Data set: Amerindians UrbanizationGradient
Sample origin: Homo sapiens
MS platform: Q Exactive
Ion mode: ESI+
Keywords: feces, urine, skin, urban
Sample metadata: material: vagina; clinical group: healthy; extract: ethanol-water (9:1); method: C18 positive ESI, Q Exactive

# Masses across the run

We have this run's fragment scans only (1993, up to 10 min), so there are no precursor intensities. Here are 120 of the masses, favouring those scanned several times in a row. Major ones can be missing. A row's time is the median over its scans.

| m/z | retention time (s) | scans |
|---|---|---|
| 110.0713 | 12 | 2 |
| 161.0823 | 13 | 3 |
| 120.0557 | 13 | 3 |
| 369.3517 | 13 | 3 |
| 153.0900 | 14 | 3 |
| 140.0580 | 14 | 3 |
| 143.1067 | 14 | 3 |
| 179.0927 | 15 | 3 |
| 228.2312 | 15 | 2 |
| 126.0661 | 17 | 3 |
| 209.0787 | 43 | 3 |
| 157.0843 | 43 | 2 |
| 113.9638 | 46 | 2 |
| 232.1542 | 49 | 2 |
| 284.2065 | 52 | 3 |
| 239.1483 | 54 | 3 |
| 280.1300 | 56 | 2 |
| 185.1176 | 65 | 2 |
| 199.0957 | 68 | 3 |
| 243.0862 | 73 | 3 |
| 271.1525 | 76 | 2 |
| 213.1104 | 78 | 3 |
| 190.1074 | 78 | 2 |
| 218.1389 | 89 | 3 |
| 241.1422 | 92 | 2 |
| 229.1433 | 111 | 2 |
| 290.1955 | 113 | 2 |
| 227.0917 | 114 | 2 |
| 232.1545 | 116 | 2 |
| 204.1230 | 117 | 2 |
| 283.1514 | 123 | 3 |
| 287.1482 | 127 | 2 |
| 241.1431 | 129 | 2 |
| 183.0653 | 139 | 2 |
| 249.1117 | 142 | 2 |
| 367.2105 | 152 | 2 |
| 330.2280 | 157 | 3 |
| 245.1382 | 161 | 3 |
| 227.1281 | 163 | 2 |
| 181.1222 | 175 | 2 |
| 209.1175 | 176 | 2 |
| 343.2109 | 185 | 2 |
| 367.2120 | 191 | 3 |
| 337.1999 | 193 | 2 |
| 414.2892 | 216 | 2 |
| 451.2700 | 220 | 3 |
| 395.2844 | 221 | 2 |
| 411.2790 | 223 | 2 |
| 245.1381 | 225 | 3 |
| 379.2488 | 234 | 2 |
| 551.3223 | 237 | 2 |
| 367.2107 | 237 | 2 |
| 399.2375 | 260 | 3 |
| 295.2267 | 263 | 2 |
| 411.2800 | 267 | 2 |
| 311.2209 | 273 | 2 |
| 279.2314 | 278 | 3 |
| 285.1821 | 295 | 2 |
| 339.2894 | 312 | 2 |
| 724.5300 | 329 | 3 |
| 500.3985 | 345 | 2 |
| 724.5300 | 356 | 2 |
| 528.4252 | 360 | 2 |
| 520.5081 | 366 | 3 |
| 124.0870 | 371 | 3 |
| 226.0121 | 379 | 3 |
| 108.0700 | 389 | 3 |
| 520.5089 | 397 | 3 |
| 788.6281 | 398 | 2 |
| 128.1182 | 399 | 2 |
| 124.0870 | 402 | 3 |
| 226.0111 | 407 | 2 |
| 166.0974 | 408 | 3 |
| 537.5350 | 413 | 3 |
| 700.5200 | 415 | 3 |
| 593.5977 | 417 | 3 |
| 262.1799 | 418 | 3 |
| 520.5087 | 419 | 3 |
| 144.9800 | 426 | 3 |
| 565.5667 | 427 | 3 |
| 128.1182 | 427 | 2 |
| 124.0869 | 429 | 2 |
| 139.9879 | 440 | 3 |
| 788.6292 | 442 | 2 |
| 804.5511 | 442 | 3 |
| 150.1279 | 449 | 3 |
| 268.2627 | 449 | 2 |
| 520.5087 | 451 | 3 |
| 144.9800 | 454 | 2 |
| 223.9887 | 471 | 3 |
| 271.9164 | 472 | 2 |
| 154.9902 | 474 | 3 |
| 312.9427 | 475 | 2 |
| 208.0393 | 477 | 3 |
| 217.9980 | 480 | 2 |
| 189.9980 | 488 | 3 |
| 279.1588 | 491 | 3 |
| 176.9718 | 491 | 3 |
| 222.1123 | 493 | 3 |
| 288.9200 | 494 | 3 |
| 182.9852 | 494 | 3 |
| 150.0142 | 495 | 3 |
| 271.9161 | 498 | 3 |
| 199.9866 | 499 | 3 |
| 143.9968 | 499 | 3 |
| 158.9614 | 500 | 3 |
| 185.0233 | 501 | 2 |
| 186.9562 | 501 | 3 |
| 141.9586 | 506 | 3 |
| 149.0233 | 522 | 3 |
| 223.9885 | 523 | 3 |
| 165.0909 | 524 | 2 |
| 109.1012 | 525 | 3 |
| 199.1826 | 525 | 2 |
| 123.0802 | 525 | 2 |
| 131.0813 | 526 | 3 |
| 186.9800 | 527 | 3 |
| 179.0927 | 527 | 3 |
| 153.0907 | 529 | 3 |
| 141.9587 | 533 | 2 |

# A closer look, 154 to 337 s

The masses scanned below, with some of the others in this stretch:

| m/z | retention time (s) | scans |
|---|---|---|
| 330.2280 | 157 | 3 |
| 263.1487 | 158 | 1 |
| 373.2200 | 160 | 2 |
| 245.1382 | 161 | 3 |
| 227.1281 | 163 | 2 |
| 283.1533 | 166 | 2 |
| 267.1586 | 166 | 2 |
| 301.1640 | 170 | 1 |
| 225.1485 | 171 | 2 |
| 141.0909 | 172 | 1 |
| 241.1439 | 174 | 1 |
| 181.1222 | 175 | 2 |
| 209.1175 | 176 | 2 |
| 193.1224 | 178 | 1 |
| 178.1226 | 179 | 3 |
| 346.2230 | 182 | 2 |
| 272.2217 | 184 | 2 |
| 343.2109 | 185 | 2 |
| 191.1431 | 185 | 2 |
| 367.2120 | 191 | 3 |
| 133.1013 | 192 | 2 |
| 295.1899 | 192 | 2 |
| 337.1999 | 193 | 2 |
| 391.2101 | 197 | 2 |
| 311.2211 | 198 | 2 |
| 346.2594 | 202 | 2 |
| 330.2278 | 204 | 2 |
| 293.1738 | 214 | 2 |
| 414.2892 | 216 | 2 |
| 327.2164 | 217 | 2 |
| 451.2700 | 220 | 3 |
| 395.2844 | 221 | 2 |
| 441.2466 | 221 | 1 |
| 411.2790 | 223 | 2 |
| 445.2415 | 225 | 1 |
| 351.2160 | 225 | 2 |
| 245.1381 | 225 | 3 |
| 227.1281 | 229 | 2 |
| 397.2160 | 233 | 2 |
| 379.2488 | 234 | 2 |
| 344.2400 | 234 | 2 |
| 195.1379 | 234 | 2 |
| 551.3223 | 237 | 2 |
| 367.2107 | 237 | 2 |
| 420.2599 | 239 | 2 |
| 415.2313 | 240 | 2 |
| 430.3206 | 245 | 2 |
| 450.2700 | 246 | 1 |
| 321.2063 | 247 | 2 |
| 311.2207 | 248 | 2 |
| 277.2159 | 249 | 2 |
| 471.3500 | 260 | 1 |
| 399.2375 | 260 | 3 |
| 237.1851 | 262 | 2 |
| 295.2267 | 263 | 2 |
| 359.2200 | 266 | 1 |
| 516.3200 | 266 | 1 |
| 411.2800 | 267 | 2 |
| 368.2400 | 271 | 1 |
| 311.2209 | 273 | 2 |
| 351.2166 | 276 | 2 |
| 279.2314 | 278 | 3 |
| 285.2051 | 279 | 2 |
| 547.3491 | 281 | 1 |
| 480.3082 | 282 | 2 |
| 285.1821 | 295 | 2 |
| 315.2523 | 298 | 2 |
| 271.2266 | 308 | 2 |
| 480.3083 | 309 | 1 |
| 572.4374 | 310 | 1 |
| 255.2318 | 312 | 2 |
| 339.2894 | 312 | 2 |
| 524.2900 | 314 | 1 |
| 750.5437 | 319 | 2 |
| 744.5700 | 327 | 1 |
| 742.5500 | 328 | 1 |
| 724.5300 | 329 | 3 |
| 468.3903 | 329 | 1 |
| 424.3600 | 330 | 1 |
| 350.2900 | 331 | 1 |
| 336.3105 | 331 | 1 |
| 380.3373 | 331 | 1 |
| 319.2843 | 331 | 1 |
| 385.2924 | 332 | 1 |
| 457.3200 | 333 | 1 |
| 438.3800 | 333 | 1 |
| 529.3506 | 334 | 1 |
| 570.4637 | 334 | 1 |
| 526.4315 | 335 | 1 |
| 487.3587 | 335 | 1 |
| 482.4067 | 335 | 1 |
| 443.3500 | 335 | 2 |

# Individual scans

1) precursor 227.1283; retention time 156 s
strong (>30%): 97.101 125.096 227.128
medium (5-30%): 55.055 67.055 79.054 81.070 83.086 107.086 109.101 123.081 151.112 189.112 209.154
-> Composition C12H19O4+; not identified further. Confidence 1.00.
Fragment ions:
227.128: precursor
189.112: C9H17O4+ (loss of C3H2)
151.112: C10H15O+ (loss of C2H4O3)
109.101: C8H13+
107.086: C8H11+
97.101: C7H13+
83.086: C6H11+
81.070: C6H9+
79.054: C6H7+
67.055: C5H7+
55.055: C4H7+

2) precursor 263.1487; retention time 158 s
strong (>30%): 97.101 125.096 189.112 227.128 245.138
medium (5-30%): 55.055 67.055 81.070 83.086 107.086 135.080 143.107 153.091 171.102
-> Probably MG 9:1;O2, C12H22O6, as [M+H]+. Confidence 0.78.
Fragment ions:
245.138: C12H21O5+ (loss of H2O)
227.128: C12H19O4+ (loss of 2 H2O)
189.112: C9H17O4+ (loss of C3H6O2)
171.102: C9H15O3+ (loss of C3H8O3)
153.091: C9H13O2+
143.107: C8H15O2+
135.080: C9H11O+
107.086: C8H11+
97.101: C7H13+
83.086: C6H11+
81.070: C6H9+
67.055: C5H7+
55.055: C4H7+

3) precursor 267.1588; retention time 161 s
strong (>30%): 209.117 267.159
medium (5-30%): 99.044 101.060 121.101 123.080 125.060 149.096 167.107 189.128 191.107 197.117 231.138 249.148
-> Composition C15H23O4+; not identified further. Confidence 1.00.
Fragment ions:
267.159: precursor
249.148: C15H21O3+ (loss of H2O)
231.138: C15H19O2+ (loss of 2 H2O)
209.117: C12H17O3+ (loss of C3H6O)
197.117: C11H17O3+ (loss of C4H6O)
191.107: C12H15O2+ (loss of C3H8O2)
189.128: C13H17O+ (loss of C2H6O3)
167.107: C10H15O2+
149.096: C10H13O+
125.060: C7H9O2+
101.060: C5H9O2+
99.044: C5H7O2+

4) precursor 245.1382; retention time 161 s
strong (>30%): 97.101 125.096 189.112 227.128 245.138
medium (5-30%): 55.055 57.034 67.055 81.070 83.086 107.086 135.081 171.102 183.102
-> Elutes with scan 2, and together they fit one molecule, C12H22O6, as [M+H]+ there and [M+H-H2O]+ here. The ion is then C12H21O5+.
Fragment ions:
245.138: precursor
189.112: C9H17O4+ (loss of C3H4O)
171.102: C9H15O3+ (loss of C3H6O2)
135.081: C9H11O+
107.086: C8H11+
97.101: C7H13+
83.086: C6H11+
81.070: C6H9+
67.055: C5H7+
57.034: C3H5O+
55.055: C4H7+

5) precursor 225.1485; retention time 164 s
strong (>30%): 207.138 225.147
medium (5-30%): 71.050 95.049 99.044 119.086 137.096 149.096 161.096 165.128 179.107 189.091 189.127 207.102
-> Likely formula C13H20O3 ([M+H]+, ion C13H21O3+). Confidence 0.93.
Fragment ions:
225.147: precursor
207.138: C13H19O2+ (loss of H2O)
189.127: C13H17O+ (loss of 2 H2O)
179.107: C11H15O2+ (loss of C2H6O)
165.128: C11H17O+ (loss of C2H4O2)
161.096: C11H13O+
149.096: C10H13O+ (loss of C3H8O2)
137.096: C9H13O+ (loss of C4H8O2)
119.086: C9H11+
99.044: C5H7O2+
95.049: C6H7O+
71.050: C4H7O+

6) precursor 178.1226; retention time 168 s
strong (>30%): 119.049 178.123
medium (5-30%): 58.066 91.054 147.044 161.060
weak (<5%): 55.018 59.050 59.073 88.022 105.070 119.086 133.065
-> Composition C11H16NO+; not identified further. Confidence 1.00.
Fragment ions:
178.123: precursor
133.065: C9H9O+ (loss of C2H7N)
119.049: C8H7O+ (loss of C3H9N)
105.070: C8H9+ (loss of C3H7NO)
91.054: C7H7+ (loss of C4H9NO)
58.066: C3H8N+
55.018: C3H3O+
Candidates for C11H16NO [M]+, with the chance of each:
16% (2-formylphenyl)methyl-trimethylazanium, C[N+](C)(C)Cc1ccccc1C=O
9% trimethyl(phenacyl)azanium, C[N+](C)(C)CC(=O)c1ccccc1
6% (3-formylphenyl)methyl-trimethylazanium, C[N+](C)(C)Cc1cccc(C=O)c1
69% other

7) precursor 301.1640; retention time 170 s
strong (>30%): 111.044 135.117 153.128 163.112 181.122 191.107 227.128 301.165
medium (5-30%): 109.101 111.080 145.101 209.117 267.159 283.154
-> Ion formula probably C15H25O6+. Confidence 0.88.
Fragment ions:
301.165: precursor
283.154: C15H23O5+ (loss of H2O)
227.128: C12H19O4+ (loss of C3H6O2)
209.117: C12H17O3+ (loss of C3H8O3)
191.107: C12H15O2+
181.122: C11H17O2+
163.112: C11H15O+
153.128: C10H17O+
145.101: C11H13+
135.117: C10H15+
111.080: C7H11O+
111.044: C6H7O2+
109.101: C8H13+

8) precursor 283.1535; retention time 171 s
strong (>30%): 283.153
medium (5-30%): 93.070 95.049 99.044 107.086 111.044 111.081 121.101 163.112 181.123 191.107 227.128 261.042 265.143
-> Composition C15H23O5+; not identified further. Confidence 0.99.
Fragment ions:
283.153: precursor
265.143: C15H21O4+ (loss of H2O)
227.128: C12H19O4+ (loss of C3H4O)
191.107: C12H15O2+ (loss of C3H8O3)
181.123: C11H17O2+
163.112: C11H15O+
111.081: C7H11O+
111.044: C6H7O2+
107.086: C8H11+
99.044: C5H7O2+
95.049: C6H7O+
93.070: C7H9+

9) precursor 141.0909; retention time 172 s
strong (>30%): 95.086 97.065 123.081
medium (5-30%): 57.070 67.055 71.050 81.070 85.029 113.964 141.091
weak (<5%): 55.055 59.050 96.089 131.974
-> Composition C8H13O2+; not identified further. Confidence 1.00.
Fragment ions:
141.091: precursor
97.065: C6H9O+ (loss of C2H4O)
95.086: C7H11+ (loss of CH2O2)
85.029: C4H5O2+ (loss of C4H8)
81.070: C6H9+ (loss of C2H4O2)
71.050: C4H7O+ (loss of C4H6O)
67.055: C5H7+ (loss of C3H6O2)
59.050: C3H7O+ (loss of C5H6O)
57.070: C4H9+ (loss of C4H4O2)
55.055: C4H7+ (loss of C4H6O2)

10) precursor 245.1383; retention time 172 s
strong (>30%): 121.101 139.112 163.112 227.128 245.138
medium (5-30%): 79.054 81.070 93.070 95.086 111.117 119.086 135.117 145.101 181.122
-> This mass peaks at the same time as that of scan 2, and the two masses fit one molecule, C12H22O6, as [M+H]+ there and [M+H-H2O]+ here. The ion is then C12H21O5+.
Fragment ions:
245.138: precursor
227.128: C12H19O4+ (loss of H2O)
181.122: C11H17O2+ (loss of CH2O2 + H2O)
163.112: C11H15O+
145.101: C11H13+
139.112: C9H15O+
135.117: C10H15+
119.086: C9H11+
111.117: C8H15+
95.086: C7H11+
93.070: C7H9+
81.070: C6H9+
79.054: C6H7+
Candidates for C12H20O5 [M+H]+, with the chance of each:
9% Pandangolide 1a, CC1CCCCCC(O)C(=O)C(O)CC(=O)O1
5% 6-[5-(carboxymethyl)oxolan-2-yl]hexanoic acid, O=C(O)CCCCCC1CCC(CC(=O)O)O1
3% O=C(O)CCCCCCCC1OC(=O)CC1O
83% other

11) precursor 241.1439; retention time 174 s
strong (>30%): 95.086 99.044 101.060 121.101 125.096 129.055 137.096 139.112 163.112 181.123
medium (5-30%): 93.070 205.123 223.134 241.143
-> Composition C13H21O4+; not identified further. Confidence 0.99.
Fragment ions:
241.143: precursor
223.134: C13H19O3+ (loss of H2O)
205.123: C13H17O2+ (loss of 2 H2O)
181.123: C11H17O2+ (loss of C2H4O2)
163.112: C11H15O+ (loss of C2H6O3)
139.112: C9H15O+
137.096: C9H13O+
129.055: C6H9O3+
101.060: C5H9O2+
99.044: C5H7O2+
95.086: C7H11+
93.070: C7H9+

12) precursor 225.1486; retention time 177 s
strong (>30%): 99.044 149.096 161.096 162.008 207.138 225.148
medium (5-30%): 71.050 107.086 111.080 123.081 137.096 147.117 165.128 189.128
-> Composition C13H21O3+; not identified further. Confidence 1.00.
Fragment ions:
225.148: precursor
207.138: C13H19O2+ (loss of H2O)
189.128: C13H17O+ (loss of 2 H2O)
165.128: C11H17O+ (loss of C2H4O2)
161.096: C11H13O+
149.096: C10H13O+ (loss of C3H8O2)
147.117: C11H15+ (loss of C2H6O3)
137.096: C9H13O+ (loss of C4H8O2)
111.080: C7H11O+
107.086: C8H11+
99.044: C5H7O2+
71.050: C4H7O+

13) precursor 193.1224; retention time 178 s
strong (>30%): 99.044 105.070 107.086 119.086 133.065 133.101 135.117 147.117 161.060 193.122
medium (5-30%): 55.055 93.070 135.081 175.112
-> Composition C12H17O2+; not identified further. Confidence 1.00.
Fragment ions:
193.122: precursor
175.112: C12H15O+ (loss of H2O)
147.117: C11H15+ (loss of CH2O2)
135.117: C10H15+ (loss of C2H2O2)
135.081: C9H11O+ (loss of C3H6O)
133.065: C9H9O+ (loss of C3H8O)
119.086: C9H11+ (loss of C3H6O2)
107.086: C8H11+ (loss of C4H6O2)
105.070: C8H9+ (loss of C4H8O2)
99.044: C5H7O2+ (loss of C7H10)
93.070: C7H9+
55.055: C4H7+
Candidates for C12H18O3 [M+H-H2O]+, with the chance of each:
11% Jasmonic acid, CCC=CCC1C(=O)CCC1CC(=O)O
89% other

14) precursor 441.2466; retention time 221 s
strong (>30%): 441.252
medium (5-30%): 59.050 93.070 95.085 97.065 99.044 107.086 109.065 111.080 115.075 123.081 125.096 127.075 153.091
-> Ion formula probably C23H37O8+. May be an in-source fragment. Confidence 0.50.
Fragment ions:
441.252: precursor
153.091: C9H13O2+
127.075: C7H11O2+
115.075: C6H11O2+
111.080: C7H11O+
109.065: C7H9O+
107.086: C8H11+
99.044: C5H7O2+
97.065: C6H9O+
95.085: C7H11+
93.070: C7H9+
59.050: C3H7O+

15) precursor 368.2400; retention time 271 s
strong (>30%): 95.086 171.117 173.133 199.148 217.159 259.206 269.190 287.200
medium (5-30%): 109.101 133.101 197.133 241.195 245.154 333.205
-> Ion formula probably C18H35NNaO5+. This ion alone may not settle the call. Confidence 0.78.
Fragment ions:
245.154: C16H21O2+
217.159: C15H21O+
199.148: C15H19+
197.133: C15H17+
173.133: C13H17+
171.117: C13H15+
109.101: C8H13+
95.086: C7H11+

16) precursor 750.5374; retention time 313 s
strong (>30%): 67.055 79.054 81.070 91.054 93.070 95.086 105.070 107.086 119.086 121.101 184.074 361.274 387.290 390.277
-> Candidate ion formulas, none certain: C39H76NO12+, score 0.31. Fragments with one fitting formula: 119.086 C9H11+, 107.086 C8H11+, 105.070 C8H9+, 95.086 C7H11+, 93.070 C7H9+, 91.054 C7H7+, 81.070 C6H9+, 79.054 C6H7+, 67.055 C5H7+.

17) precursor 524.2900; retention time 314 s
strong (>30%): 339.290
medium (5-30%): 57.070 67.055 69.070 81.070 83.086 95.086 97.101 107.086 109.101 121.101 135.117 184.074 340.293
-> Fragments with one fitting formula: 135.117 C10H15+, 109.101 C8H13+, 107.086 C8H11+, 97.101 C7H13+, 95.086 C7H11+, 83.086 C6H11+, 81.070 C6H9+, 69.070 C5H9+, 67.055 C5H7+, 57.070 C4H9+.

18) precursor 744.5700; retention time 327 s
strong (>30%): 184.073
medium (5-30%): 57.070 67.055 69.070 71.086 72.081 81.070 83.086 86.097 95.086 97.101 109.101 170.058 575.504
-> Candidate ion formulas, none certain: C45H79NO5P+, score 0.13. Fragments with one fitting formula: 109.101 C8H13+, 97.101 C7H13+, 95.086 C7H11+, 86.097 C5H12N+, 83.086 C6H11+, 81.070 C6H9+, 72.081 C4H10N+, 71.086 C5H11+, 69.070 C5H9+, 67.055 C5H7+, 57.070 C4H9+.

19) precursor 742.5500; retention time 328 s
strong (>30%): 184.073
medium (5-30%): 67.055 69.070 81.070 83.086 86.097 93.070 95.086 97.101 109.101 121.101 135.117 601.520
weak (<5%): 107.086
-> Fragments with one fitting formula: 135.117 C10H15+, 109.101 C8H13+, 97.101 C7H13+, 95.086 C7H11+, 93.070 C7H9+, 86.097 C5H12N+, 83.086 C6H11+, 81.070 C6H9+, 69.070 C5H9+, 67.055 C5H7+.

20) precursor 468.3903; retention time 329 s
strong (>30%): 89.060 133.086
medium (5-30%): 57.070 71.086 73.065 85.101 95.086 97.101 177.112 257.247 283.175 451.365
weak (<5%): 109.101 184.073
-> [M+NH4]+ of C24H50O7; a weak lead is Hexaethylene glycol monododecyl ether, CCCCCCCCCCCCOCCOCCOCCOCCOCCOCCO or something close to it. Confidence 0.56. Class: Organooxygen compounds.
Fragment ions:
451.365: C24H51O7+ (loss of NH3)
283.175: C12H27O7+
257.247: C16H33O2+
109.101: C8H13+
97.101: C7H13+
95.086: C7H11+
85.101: C6H13+
73.065: C4H9O+
71.086: C5H11+
57.070: C4H9+

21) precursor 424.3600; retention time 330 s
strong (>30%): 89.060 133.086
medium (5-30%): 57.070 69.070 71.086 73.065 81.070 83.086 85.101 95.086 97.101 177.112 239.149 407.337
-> [M+NH4]+ of C22H46O6; a weak lead is Laureth-5, CCCCCCCCCCCCOCCOCCOCCOCCOCCO or something close to it. Confidence 0.68.
Fragment ions:
407.337: C22H47O6+ (loss of NH3)
239.149: C10H23O6+
97.101: C7H13+
95.086: C7H11+
85.101: C6H13+
83.086: C6H11+
81.070: C6H9+
73.065: C4H9O+
71.086: C5H11+
69.070: C5H9+
57.070: C4H9+

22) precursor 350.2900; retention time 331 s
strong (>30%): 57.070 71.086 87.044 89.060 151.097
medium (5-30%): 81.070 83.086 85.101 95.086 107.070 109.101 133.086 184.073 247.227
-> Likely formula C18H36O5 ([M+NH4]+, ion C18H40NO5+). Confidence 0.81.
Fragment ions:
247.227: C14H31O3+
151.097: C6H15O4+
109.101: C8H13+
107.070: C4H11O3+
95.086: C7H11+
87.044: C4H7O2+
85.101: C6H13+
83.086: C6H11+
81.070: C6H9+
71.086: C5H11+
57.070: C4H9+
Candidates for C18H36O5 [M+NH4]+, with the chance of each:
20% 4-[2-(2-decoxyethoxy)ethoxy]butanoic acid, CCCCCCCCCCOCCOCCOCCCC(=O)O
80% other

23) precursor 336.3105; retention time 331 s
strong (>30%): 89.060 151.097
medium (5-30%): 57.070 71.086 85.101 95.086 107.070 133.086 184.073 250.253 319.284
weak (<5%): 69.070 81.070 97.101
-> [M+NH4]+ of C18H38O4; probably Triethylene Glycol Monododecyl Ether, CCCCCCCCCCCCOCCOCCOCCO or a near isomer. Confidence 0.78.
Fragment ions:
319.284: C18H39O4+ (loss of NH3)
250.253: C17H32N+
151.097: C6H15O4+
107.070: C4H11O3+
97.101: C7H13+
95.086: C7H11+
85.101: C6H13+
81.070: C6H9+
71.086: C5H11+
69.070: C5H9+
57.070: C4H9+

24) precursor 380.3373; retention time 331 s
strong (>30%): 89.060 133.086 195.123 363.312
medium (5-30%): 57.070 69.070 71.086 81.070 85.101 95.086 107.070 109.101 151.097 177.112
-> [M+NH4]+ of C20H42O5; probably 3,6,9,12-Tetraoxatetracosan-1-ol, CCCCCCCCCCCCOCCOCCOCCOCCO or a near isomer. Confidence 0.79.
Fragment ions:
363.312: C20H43O5+ (loss of NH3)
195.123: C8H19O5+
151.097: C6H15O4+
109.101: C8H13+
107.070: C4H11O3+
95.086: C7H11+
85.101: C6H13+
81.070: C6H9+
71.086: C5H11+
69.070: C5H9+
57.070: C4H9+

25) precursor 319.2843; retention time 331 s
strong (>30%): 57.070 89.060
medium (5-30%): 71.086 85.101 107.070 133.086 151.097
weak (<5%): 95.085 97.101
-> Comes out with scan 23, and the two masses fit one molecule, C18H38O4, as [M+NH4]+ there and [M+H]+ here. Level 2: Triethylene Glycol Monododecyl Ether | C18H38O4 | [M+H]+ | C(CC)CCCCCCCCCOCCOCCOCCO The spectrum does not place double bonds or branches.
Fragment ions:
151.097: C6H15O4+
107.070: C4H11O3+
97.101: C7H13+
85.101: C6H13+
71.086: C5H11+
57.070: C4H9+

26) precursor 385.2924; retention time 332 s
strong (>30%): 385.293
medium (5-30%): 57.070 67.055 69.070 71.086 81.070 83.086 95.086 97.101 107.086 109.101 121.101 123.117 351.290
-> Appears at about the same time as scan 24, and the two masses fit one molecule, C20H42O5, as [M+NH4]+ there and [M+Na]+ here. [M+Na]+ of C20H42O5; probably 3,6,9,12-Tetraoxatetracosan-1-ol, CCCCCCCCCCCCOCCOCCOCCOCCO or a near isomer. This ion alone may not settle the call. Confidence 0.76.
Fragment ions:
385.293: precursor
123.117: C9H15+
109.101: C8H13+
107.086: C8H11+
97.101: C7H13+
95.086: C7H11+
83.086: C6H11+
81.070: C6H9+
71.086: C5H11+
69.070: C5H9+
67.055: C5H7+
57.070: C4H9+

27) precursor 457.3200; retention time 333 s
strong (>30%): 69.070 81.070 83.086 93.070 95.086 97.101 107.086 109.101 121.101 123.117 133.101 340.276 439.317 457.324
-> Fragments with one fitting formula: 123.117 C9H15+, 109.101 C8H13+, 107.086 C8H11+, 97.101 C7H13+, 95.086 C7H11+, 93.070 C7H9+, 83.086 C6H11+, 81.070 C6H9+, 69.070 C5H9+.

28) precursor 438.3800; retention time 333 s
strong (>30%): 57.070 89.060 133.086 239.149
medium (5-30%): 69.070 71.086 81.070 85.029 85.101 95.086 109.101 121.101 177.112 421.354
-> Likely formula C23H48O6 ([M+NH4]+, ion C23H52NO6+). Confidence 0.90.
Fragment ions:
421.354: C23H49O6+ (loss of NH3)
239.149: C10H23O6+
109.101: C8H13+
95.086: C7H11+
85.101: C6H13+
85.029: C4H5O2+
81.070: C6H9+
71.086: C5H11+
69.070: C5H9+
57.070: C4H9+
Candidates for C23H48O6 [M+NH4]+, with the chance of each:
49% 2-[2-[2-[2-(2-tridecoxyethoxy)ethoxy]ethoxy]ethoxy]ethanol, CCCCCCCCCCCCCOCCOCCOCCOCCOCCO
51% other

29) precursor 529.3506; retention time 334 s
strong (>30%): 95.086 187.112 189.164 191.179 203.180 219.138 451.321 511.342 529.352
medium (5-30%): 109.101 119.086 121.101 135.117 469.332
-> Likely formula C30H50O6 ([M+Na]+, ion C30H50NaO6+). This scan alone may not settle the call. Confidence 0.75.
Fragment ions:
529.352: precursor
511.342: C30H48NaO5+ (loss of H2O)
219.138: C14H19O2+
203.180: C15H23+
191.179: C14H23+
189.164: C14H21+
187.112: C13H15O+
135.117: C10H15+
119.086: C9H11+
109.101: C8H13+
95.086: C7H11+

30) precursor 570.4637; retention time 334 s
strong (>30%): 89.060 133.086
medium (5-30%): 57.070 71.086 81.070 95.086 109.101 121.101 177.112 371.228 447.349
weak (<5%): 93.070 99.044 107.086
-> Fragments with one fitting formula: 109.101 C8H13+, 95.086 C7H11+, 89.060 C4H9O2+, 81.070 C6H9+, 71.086 C5H11+, 57.070 C4H9+.

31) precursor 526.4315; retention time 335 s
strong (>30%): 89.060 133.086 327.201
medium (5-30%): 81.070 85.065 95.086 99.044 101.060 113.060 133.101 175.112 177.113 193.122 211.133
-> Likely formula C27H56O8 ([M+NH4]+, ion C27H60NO8+). This scan alone may not settle the call. Confidence 0.91.
Fragment ions:
327.201: C14H31O8+
211.133: C12H19O3+
193.122: C12H17O2+
175.112: C12H15O+
113.060: C6H9O2+
101.060: C5H9O2+
99.044: C5H7O2+
95.086: C7H11+
85.065: C5H9O+
81.070: C6H9+
Candidates for C27H56O8 [M+NH4]+, with the chance of each:
17% CCCCCCCCCCCCCOCCOCCOCCOCCOCCOCCOCCO
9% CCCCCCCCCCCC(C)OCCOCCOCCOCCOCCOCCOCCO (in silico)
74% other

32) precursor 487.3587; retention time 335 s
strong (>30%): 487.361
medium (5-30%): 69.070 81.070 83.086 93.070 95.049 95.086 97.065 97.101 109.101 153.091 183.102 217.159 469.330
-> Likely formula C25H52O7 ([M+Na]+, ion C25H52NaO7+). This ion alone may not settle the call. Confidence 0.75.
Fragment ions:
487.361: precursor
217.159: C15H21O+
183.102: C10H15O3+
153.091: C9H13O2+
109.101: C8H13+
97.101: C7H13+
97.065: C6H9O+
95.086: C7H11+
95.049: C6H7O+
93.070: C7H9+
83.086: C6H11+
81.070: C6H9+
69.070: C5H9+

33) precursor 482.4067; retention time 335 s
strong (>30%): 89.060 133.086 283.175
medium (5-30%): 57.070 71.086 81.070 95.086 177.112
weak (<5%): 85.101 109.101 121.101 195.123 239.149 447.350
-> Comes out with scan 32, and together they fit one molecule, C25H52O7, as [M+Na]+ there and [M+NH4]+ here. So this ion is probably C25H56NO7+.
Fragment ions:
283.175: C12H27O7+
109.101: C8H13+
95.086: C7H11+
85.101: C6H13+
81.070: C6H9+
71.086: C5H11+
57.070: C4H9+
Candidates for C25H52O7 [M+NH4]+, with the chance of each:
27% CCCCCCCCCCCCCOCCOCCOCCOCCOCCOCCO
8% CCCCCCCCCCCC(C)OCCOCCOCCOCCOCCOCCO (in silico)
65% other

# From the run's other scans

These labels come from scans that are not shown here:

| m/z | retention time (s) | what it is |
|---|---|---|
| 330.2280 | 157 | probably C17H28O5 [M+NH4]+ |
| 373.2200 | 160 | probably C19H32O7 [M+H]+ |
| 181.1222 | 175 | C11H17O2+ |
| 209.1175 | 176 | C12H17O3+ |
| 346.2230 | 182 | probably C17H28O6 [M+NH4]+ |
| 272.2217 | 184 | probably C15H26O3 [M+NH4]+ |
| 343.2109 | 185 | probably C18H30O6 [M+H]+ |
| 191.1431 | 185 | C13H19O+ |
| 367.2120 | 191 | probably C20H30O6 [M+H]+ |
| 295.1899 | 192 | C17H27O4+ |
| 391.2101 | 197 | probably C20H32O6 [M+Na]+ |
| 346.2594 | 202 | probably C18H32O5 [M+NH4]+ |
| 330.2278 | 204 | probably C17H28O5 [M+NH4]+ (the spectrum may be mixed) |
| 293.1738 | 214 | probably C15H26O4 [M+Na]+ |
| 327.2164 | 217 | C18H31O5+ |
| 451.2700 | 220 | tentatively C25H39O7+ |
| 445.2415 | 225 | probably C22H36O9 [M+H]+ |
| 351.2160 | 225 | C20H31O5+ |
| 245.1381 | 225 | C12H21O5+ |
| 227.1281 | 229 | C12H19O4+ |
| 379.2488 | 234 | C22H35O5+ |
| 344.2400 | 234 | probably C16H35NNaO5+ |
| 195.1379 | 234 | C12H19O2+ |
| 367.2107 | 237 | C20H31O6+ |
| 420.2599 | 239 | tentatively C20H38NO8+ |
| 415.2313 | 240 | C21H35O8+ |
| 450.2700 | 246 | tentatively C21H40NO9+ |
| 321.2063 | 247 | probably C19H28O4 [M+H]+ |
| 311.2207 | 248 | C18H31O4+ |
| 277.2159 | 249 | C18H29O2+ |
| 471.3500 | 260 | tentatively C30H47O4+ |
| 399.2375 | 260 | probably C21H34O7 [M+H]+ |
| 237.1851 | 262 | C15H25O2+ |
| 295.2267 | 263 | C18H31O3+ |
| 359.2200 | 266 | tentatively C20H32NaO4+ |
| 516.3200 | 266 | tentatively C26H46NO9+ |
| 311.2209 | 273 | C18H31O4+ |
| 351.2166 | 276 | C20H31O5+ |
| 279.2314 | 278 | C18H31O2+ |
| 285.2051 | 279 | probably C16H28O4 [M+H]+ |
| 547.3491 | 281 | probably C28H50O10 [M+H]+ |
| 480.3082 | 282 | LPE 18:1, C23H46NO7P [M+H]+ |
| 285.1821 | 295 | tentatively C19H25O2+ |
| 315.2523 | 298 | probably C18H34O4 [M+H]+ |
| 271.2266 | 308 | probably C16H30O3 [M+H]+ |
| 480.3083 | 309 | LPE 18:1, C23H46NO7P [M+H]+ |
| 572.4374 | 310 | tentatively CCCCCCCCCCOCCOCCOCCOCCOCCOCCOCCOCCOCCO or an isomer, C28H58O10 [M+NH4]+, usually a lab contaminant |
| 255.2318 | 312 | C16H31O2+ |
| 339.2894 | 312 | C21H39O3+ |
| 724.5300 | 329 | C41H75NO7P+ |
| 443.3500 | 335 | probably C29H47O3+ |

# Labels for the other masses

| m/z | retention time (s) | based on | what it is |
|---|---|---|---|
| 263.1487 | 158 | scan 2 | likely MG 9:1;O2, C12H22O6 [M+H]+ |
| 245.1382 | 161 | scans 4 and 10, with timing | probably [M+H-H2O]+ of the molecule that gives 263.1487 (likely MG 9:1;O2) |
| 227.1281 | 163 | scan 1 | C12H19O4+ |
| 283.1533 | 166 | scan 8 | C15H23O5+ |
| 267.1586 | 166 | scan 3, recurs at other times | C15H23O4+ (perhaps background, or a peak's tail) |
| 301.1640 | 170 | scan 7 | tentatively C15H25O6+ |
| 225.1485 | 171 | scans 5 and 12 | probably C13H20O3 [M+H]+ |
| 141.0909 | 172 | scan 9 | C8H13O2+ |
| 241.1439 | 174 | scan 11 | C13H21O4+ |
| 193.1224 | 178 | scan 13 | C12H17O2+ |
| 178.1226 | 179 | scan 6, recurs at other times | C11H16NO+ (perhaps background, or a peak's tail) |
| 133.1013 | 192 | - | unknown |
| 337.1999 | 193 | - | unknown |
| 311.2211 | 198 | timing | probably [M+H-H2O]+ of the molecule that gives 346.2594 (C18H32O5) |
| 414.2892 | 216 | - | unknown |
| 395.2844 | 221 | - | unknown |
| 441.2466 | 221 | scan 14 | tentatively C23H37O8+ |
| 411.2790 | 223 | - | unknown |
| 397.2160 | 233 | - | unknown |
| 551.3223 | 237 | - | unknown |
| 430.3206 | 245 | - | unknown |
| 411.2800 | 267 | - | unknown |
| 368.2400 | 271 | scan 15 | tentatively C18H35NNaO5+ |
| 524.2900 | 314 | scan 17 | unknown |
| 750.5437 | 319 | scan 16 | unknown |
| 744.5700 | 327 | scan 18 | unknown |
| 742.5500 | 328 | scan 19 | unknown |
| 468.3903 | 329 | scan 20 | tentatively Hexaethylene glycol monododecyl ether or an isomer, C24H50O7 [M+NH4]+, usually a lab contaminant |
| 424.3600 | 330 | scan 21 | tentatively Laureth-5 or an isomer, C22H46O6 [M+NH4]+, usually a lab contaminant |
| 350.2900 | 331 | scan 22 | probably C18H36O5 [M+NH4]+ |
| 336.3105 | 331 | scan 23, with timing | probably [M+NH4]+ of the molecule that gives 319.2843 (putatively Triethylene Glycol Monododecyl Ether or an isomer), usually a lab contaminant |
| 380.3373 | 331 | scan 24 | likely 3,6,9,12-Tetraoxatetracosan-1-ol or an isomer, C20H42O5 [M+NH4]+, usually a lab contaminant |
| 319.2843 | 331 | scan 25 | putatively Triethylene Glycol Monododecyl Ether or an isomer, C18H38O4 [M+H]+, usually a lab contaminant |
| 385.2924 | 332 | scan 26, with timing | probably [M+Na]+ of the molecule that gives 380.3373 (likely 3,6,9,12-Tetraoxatetracosan-1-ol or an isomer), usually a lab contaminant |
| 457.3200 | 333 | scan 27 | unknown |
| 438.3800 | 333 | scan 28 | probably C23H48O6 [M+NH4]+ |
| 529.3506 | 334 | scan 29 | probably C30H50O6 [M+Na]+ |
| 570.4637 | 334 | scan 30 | unknown |
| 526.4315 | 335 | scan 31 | probably C27H56O8 [M+NH4]+ |
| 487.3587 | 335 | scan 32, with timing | probably [M+Na]+ of the molecule that gives 482.4067 (C25H52O7) |
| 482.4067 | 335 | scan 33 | probably C25H52O7 [M+NH4]+ |

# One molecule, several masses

- At 158 s, 2 masses probably come from one molecule, likely MG 9:1;O2 (C12H22O6): 263.1487 [M+H]+ and 245.1382 [M+H-H2O]+.
- At 202 s, 2 masses probably come from one molecule, C18H32O5: 346.2594 [M+NH4]+ and 311.2211 [M+H-H2O]+.
- At 331 s, 2 masses probably come from one molecule, likely 3,6,9,12-Tetraoxatetracosan-1-ol or an isomer (C20H42O5), usually a lab contaminant: 380.3373 [M+NH4]+ and 385.2924 [M+Na]+.
- At 331 s, 2 masses probably come from one molecule, putatively Triethylene Glycol Monododecyl Ether or an isomer (C18H38O4), usually a lab contaminant: 319.2843 [M+H]+ and 336.3105 [M+NH4]+.
- At 335 s, 2 masses probably come from one molecule, C25H52O7: 482.4067 [M+NH4]+ and 487.3587 [M+Na]+.